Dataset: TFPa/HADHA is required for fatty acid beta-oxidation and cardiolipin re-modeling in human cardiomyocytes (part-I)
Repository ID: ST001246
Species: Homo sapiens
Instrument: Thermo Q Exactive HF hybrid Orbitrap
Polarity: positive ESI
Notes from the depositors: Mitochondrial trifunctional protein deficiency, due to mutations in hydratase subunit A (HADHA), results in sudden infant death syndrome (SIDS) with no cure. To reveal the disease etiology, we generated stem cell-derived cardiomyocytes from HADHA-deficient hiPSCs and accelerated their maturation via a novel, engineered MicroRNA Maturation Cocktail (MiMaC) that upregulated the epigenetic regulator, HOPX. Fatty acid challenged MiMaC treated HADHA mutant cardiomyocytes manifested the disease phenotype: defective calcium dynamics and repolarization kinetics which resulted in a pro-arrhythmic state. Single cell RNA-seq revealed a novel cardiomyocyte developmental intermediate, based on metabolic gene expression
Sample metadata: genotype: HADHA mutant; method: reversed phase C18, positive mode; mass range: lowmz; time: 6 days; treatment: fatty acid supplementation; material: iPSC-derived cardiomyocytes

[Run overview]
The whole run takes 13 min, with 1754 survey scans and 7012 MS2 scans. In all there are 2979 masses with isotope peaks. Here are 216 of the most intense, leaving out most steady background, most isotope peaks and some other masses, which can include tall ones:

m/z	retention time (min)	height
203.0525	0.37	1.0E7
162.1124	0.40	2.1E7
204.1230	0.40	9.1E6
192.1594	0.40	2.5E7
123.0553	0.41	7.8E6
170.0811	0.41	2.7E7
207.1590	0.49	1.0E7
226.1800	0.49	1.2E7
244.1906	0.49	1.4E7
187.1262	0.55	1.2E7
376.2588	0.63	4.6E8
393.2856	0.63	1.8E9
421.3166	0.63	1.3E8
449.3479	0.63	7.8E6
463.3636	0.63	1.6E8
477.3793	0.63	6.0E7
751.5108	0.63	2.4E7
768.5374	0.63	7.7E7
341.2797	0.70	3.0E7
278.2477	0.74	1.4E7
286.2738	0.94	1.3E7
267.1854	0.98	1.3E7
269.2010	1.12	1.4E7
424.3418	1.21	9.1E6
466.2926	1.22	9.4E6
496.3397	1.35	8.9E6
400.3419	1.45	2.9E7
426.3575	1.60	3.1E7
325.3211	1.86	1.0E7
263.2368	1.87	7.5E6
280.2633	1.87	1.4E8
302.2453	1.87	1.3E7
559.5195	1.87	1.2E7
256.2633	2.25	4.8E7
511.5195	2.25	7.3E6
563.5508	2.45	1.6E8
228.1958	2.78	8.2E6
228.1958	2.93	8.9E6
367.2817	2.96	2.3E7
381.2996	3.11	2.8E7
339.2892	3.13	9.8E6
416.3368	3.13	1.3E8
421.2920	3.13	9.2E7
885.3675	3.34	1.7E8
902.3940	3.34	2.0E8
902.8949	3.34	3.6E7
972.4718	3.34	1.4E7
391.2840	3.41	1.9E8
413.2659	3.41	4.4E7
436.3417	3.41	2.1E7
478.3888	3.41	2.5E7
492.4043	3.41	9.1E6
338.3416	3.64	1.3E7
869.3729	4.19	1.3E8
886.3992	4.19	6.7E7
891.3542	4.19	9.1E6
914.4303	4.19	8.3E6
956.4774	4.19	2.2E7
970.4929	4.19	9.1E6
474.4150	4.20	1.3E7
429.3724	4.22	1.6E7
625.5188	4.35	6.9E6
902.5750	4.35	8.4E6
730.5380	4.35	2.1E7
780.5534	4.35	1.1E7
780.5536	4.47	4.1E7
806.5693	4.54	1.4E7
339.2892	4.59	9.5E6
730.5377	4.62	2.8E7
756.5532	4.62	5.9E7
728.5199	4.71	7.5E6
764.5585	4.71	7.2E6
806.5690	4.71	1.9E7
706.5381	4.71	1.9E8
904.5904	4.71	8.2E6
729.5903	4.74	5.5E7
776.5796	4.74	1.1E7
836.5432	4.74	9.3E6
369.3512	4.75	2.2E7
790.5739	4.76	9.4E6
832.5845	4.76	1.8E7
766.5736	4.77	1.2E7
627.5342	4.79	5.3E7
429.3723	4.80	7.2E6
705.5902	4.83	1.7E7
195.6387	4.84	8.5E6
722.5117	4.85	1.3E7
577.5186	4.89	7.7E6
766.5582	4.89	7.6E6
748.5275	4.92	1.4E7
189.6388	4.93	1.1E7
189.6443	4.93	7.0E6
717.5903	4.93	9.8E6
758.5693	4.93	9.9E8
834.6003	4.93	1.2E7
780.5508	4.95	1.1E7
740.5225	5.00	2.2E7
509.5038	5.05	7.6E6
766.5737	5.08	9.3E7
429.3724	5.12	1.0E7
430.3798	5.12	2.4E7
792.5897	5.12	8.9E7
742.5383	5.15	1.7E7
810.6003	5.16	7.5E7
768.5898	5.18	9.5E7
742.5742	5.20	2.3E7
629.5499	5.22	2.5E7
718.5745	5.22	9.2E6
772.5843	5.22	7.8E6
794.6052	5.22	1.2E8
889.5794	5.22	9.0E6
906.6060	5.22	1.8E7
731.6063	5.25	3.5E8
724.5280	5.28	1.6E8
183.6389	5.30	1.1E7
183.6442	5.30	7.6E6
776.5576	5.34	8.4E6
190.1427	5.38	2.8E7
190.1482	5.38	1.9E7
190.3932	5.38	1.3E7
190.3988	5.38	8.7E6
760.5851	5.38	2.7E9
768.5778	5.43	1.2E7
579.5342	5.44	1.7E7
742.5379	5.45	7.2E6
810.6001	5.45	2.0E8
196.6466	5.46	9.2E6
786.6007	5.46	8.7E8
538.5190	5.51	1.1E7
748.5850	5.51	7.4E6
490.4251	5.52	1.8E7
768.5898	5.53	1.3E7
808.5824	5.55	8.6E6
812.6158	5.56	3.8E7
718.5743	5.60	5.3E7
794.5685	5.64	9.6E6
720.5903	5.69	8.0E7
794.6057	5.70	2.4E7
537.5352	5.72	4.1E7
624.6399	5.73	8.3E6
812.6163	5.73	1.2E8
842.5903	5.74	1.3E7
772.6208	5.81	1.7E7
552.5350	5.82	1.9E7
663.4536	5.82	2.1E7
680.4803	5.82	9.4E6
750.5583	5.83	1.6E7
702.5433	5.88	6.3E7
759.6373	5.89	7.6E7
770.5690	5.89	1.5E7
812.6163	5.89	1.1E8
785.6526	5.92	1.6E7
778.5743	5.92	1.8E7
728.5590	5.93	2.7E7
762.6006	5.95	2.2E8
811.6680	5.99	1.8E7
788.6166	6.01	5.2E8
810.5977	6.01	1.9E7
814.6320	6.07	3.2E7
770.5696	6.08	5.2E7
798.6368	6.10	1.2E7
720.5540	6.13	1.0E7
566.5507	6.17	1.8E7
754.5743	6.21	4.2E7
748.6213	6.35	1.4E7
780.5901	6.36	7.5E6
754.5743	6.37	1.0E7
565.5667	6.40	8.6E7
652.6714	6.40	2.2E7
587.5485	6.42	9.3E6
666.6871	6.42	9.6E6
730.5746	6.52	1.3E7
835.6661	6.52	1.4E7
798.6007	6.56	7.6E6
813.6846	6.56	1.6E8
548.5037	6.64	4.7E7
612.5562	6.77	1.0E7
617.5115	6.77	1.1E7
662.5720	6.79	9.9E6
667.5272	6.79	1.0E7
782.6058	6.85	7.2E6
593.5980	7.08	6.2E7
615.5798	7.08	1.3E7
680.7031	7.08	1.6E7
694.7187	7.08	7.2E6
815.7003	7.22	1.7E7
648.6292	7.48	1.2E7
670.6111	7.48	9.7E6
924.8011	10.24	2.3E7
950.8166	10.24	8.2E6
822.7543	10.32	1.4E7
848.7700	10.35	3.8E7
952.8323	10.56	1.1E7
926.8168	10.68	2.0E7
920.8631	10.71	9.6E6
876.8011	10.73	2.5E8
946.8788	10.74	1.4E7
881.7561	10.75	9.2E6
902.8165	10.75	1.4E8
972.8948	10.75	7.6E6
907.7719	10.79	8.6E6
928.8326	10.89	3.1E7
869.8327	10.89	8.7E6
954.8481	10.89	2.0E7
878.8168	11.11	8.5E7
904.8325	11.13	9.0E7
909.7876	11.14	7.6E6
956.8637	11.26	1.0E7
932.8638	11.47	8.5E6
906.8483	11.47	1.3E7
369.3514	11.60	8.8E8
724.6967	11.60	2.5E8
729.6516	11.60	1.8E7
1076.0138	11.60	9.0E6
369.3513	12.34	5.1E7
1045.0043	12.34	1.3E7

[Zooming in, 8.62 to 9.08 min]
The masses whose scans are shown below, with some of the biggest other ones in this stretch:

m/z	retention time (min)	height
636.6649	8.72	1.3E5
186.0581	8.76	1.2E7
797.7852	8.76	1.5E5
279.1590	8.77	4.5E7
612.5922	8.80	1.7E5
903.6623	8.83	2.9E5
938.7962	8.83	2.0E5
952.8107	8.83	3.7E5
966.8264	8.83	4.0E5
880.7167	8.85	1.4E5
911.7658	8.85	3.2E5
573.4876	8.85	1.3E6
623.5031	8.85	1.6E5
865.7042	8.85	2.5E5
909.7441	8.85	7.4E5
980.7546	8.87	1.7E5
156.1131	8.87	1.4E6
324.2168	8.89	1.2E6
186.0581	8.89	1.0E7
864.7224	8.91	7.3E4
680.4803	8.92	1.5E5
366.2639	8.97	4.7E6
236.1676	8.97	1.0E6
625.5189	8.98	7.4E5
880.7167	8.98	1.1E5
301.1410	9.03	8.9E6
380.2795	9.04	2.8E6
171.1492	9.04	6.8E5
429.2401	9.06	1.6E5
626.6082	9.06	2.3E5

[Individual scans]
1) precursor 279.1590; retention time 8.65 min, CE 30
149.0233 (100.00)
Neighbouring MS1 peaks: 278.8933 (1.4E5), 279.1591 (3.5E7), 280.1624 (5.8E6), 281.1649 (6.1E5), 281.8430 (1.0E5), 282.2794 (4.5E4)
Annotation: Likely formula C16H22O4 ([M+H]+, ion C16H23O4+). Likely class: Benzene and substituted derivatives.
Candidates for C16H22O4 [M+H]+, with the chance of each: 44% Dibutyl phthalate, CCCCOC(=O)c1ccccc1C(=O)OCCCC | 5% Diisobutyl phthalate, CC(C)COC(=O)c1ccccc1C(=O)OCC(C)C | 5% Octyl hydrogen phthalate, CCCCCCCCOC(=O)c1ccccc1C(=O)O | 46% not listed
Assigned peaks: 149.0233 C8H5O3+

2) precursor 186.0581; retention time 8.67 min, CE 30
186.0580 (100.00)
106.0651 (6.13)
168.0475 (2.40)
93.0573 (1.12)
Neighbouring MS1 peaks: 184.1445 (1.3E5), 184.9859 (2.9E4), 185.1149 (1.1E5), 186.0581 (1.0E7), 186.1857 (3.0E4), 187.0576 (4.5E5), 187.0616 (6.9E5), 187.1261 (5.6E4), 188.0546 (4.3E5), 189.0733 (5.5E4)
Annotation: Tentative composition C8H12NO2S+. The call may need more than this one scan.
Assigned peaks: 186.0580 C8H12NO2S+ (precursor) | 168.0475 C8H10NOS+ (H2O lost) | 106.0651 C7H8N+ (CH4O2S lost) | 93.0573 C6H7N+•

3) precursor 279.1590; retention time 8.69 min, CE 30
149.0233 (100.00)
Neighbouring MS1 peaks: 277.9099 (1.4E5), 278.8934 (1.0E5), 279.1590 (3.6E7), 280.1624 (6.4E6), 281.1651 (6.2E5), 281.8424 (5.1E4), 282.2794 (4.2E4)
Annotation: Likely formula C16H22O4 ([M+H]+, ion C16H23O4+). Likely class: Benzene and substituted derivatives.
Candidates for C16H22O4 [M+H]+, with the chance of each: 44% Dibutyl phthalate, CCCCOC(=O)c1ccccc1C(=O)OCCCC | 5% Diisobutyl phthalate, CC(C)COC(=O)c1ccccc1C(=O)OCC(C)C | 4% Octyl hydrogen phthalate, CCCCCCCCOC(=O)c1ccccc1C(=O)O | 47% not listed
Assigned peaks: 149.0233 C8H5O3+

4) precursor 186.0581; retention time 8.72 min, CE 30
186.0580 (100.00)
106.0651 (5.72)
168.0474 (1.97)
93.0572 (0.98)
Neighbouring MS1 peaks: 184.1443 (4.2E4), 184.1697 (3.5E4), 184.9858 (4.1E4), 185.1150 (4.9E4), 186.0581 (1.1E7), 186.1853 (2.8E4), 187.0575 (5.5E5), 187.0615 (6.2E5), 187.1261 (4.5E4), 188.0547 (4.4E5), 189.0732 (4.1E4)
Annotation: Tentative composition C8H12NO2S+. The call may need more than this one scan.
Assigned peaks: 186.0580 C8H12NO2S+ (precursor) | 168.0474 C8H10NOS+ (H2O lost) | 106.0651 C7H8N+ (CH4O2S lost) | 93.0572 C6H7N+•

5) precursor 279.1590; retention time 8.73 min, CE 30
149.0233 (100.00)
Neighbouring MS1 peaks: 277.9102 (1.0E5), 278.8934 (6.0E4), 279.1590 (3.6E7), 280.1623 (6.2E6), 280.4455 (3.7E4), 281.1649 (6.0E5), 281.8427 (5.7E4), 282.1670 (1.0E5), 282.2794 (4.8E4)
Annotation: [M+H]+ of C16H22O4; a weak lead is Dibutyl phthalate, CCCCOC(=O)c1ccccc1C(=O)OCCCC or something close to it. Likely class: Benzene and substituted derivatives.
Candidates for C16H22O4 [M+H]+, with the chance of each: 44% Dibutyl phthalate, CCCCOC(=O)c1ccccc1C(=O)OCCCC | 5% Diisobutyl phthalate, CC(C)COC(=O)c1ccccc1C(=O)OCC(C)C | 5% Octyl hydrogen phthalate, CCCCCCCCOC(=O)c1ccccc1C(=O)O | 46% not listed
Assigned peaks: 149.0233 C8H5O3+

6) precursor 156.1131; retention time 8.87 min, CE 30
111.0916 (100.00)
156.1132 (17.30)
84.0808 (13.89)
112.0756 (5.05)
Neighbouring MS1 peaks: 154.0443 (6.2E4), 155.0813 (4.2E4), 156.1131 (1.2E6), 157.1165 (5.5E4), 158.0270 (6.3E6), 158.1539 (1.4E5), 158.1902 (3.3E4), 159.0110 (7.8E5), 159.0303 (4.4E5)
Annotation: Likely formula C7H13N3O ([M+H]+, ion C7H14N3O+). Likely class: Carboxylic acids and derivatives.
Assigned peaks: 156.1132 C7H14N3O+ (precursor) | 112.0756 C6H10NO+ (CH4N2 lost) | 111.0916 C6H11N2+ (CH3NO lost) | 84.0808 C5H10N+ (C2H4N2O lost)

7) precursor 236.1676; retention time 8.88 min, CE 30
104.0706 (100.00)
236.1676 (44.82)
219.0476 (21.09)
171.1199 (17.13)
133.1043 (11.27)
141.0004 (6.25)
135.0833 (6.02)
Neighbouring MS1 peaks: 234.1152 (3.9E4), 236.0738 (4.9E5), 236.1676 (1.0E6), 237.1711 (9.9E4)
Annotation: Ranked ion formulas (unconfirmed): C11H26NO2S+, score 0.55. Under C11H26NO2S+: assigned ions: 171.1199 C10H19S+, 135.0833 C6H15OS+, 133.1043 C7H17S+, 104.0706 C4H10NO2+.

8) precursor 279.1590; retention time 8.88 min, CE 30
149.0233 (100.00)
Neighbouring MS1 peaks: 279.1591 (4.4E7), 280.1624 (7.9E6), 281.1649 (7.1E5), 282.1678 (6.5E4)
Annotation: [M+H]+ of C16H22O4; a weak lead is Dibutyl phthalate, CCCCOC(=O)c1ccccc1C(=O)OCCCC or something close to it. Likely class: Benzene and substituted derivatives.
Candidates for C16H22O4 [M+H]+, with the chance of each: 44% Dibutyl phthalate, CCCCOC(=O)c1ccccc1C(=O)OCCCC | 5% Diisobutyl phthalate, CC(C)COC(=O)c1ccccc1C(=O)OCC(C)C | 5% Octyl hydrogen phthalate, CCCCCCCCOC(=O)c1ccccc1C(=O)O | 46% not listed
Assigned peaks: 149.0233 C8H5O3+

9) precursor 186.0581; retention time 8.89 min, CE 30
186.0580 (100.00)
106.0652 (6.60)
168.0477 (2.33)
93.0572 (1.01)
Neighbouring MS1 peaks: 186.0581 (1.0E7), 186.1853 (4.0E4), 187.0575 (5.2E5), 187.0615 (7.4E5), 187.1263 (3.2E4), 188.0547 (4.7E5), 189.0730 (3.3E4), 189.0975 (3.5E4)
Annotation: Tentative composition C8H12NO2S+. The call may need more than this one scan.
Assigned peaks: 186.0580 C8H12NO2S+ (precursor) | 168.0477 C8H10NOS+ (H2O lost) | 106.0652 C7H8N+ (CH4O2S lost) | 93.0572 C6H7N+•

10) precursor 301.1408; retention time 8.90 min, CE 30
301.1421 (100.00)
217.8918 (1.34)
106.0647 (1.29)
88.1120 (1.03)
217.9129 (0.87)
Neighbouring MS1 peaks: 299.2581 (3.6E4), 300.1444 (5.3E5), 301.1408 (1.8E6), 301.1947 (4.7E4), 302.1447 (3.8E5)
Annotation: Composition C16H22NaO4+; not identified further. A better scan would help confirm this.

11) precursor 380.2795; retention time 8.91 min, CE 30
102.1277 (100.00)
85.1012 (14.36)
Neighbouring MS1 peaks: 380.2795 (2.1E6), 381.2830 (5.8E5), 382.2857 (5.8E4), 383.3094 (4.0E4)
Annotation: Tentative composition C22H38NO4+.
Assigned peaks: 102.1277 C6H16N+ | 85.1012 C6H13+

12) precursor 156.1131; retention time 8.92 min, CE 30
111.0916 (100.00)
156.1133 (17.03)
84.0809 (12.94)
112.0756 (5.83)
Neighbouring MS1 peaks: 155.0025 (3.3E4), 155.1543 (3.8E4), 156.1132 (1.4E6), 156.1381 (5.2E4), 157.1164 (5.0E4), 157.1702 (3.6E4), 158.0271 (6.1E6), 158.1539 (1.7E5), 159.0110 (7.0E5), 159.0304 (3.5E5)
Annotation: Likely formula C7H13N3O ([M+H]+, ion C7H14N3O+). Likely class: Carboxylic acids and derivatives.
Assigned peaks: 156.1133 C7H14N3O+ (precursor) | 112.0756 C6H10NO+ (CH4N2 lost) | 111.0916 C6H11N2+ (CH3NO lost) | 84.0809 C5H10N+ (C2H4N2O lost)

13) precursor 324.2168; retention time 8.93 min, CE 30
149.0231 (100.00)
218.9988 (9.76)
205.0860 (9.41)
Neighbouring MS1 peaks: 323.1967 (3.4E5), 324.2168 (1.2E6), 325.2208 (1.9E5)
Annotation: [M+NH4]+ of C18H26O4; a weak lead is 2-O-(3-methylbutyl) 1-O-pentyl benzene-1,2-dicarboxylate, CCCCCOC(=O)c1ccccc1C(=O)OCCC(C)C or something close to it. Likely class: Benzene and substituted derivatives.
Assigned peaks: 149.0231 C8H5O3+

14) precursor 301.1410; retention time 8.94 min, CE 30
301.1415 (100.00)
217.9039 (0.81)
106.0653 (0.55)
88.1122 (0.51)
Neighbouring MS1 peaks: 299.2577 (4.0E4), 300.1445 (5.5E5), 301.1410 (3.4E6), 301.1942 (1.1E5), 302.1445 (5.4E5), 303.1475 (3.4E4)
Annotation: Composition C16H22NaO4+; not identified further. A better scan would help confirm this.

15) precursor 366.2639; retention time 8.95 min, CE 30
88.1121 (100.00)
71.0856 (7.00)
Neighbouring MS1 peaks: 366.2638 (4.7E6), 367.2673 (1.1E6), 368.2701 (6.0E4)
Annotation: Tentative composition C21H36NO4+.
Assigned peaks: 88.1121 C5H14N+ | 71.0856 C5H11+

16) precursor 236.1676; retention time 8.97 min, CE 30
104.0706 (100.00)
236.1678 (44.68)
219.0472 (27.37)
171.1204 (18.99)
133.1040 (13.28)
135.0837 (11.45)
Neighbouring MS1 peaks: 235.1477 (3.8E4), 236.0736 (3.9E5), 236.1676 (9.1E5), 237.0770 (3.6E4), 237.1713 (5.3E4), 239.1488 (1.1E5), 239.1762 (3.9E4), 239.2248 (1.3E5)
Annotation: Fragments with one fitting formula: 104.0706 C4H10NO2+. Ranked ion formulas (unconfirmed): C11H26NO2S+, score 0.48.

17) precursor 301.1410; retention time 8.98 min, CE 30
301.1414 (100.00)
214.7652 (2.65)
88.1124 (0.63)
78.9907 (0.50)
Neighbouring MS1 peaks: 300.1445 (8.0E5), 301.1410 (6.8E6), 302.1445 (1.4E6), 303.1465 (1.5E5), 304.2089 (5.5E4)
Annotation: Composition C16H22NaO4+; not identified further. A better scan would help confirm this.

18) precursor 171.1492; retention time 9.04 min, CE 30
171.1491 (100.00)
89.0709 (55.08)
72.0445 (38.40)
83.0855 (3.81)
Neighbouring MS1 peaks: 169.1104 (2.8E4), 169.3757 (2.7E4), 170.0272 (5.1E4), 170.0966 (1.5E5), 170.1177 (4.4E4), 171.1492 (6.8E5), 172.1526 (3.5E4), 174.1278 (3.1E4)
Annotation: Likely formula C9H18N2O ([M+H]+, ion C9H19N2O+).
Candidates for C9H18N2O [M+H]+, with the chance of each: 14% 3-Cyclohexyl-1,1-dimethylurea, CN(C)C(=O)NC1CCCCC1 | 86% not listed
Assigned peaks: 171.1491 C9H19N2O+ (precursor) | 89.0709 C3H9N2O+ (C6H10 lost) | 83.0855 C6H11+ (C3H8N2O lost) | 72.0445 C3H6NO+ (C6H13N lost)

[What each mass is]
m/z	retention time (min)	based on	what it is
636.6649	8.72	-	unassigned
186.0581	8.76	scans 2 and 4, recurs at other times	tentatively C8H12NO2S+ (perhaps background, or a peak's tail)
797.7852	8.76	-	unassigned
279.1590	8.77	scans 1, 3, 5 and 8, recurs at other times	tentatively Dibutyl phthalate or an isomer, C16H22O4 [M+H]+, usually a lab contaminant (perhaps background, or a peak's tail)
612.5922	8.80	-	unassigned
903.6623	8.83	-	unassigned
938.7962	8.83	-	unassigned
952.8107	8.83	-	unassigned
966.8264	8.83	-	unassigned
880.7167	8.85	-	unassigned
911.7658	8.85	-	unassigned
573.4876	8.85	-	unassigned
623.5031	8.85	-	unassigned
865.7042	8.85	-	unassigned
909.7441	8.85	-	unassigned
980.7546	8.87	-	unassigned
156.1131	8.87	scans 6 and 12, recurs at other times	probably C7H13N3O [M+H]+ (perhaps background, or a peak's tail)
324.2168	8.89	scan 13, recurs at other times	tentatively 2-O-(3-methylbutyl) 1-O-pentyl benzene-1,2-dicarboxylate or an isomer, C18H26O4 [M+NH4]+, usually a lab contaminant (perhaps background, or a peak's tail)
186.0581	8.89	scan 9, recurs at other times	tentatively C8H12NO2S+ (perhaps background, or a peak's tail)
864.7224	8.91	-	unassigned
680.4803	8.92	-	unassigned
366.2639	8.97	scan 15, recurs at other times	tentatively C21H36NO4+ (perhaps background, or a peak's tail)
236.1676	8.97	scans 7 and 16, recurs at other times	unassigned (perhaps background, or a peak's tail)
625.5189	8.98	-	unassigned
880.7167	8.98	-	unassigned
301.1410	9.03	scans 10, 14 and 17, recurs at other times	probably C16H22NaO4+ (perhaps background, or a peak's tail)
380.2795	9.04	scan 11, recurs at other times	tentatively C22H38NO4+ (perhaps background, or a peak's tail)
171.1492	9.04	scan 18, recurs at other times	probably C9H18N2O [M+H]+ (perhaps background, or a peak's tail)
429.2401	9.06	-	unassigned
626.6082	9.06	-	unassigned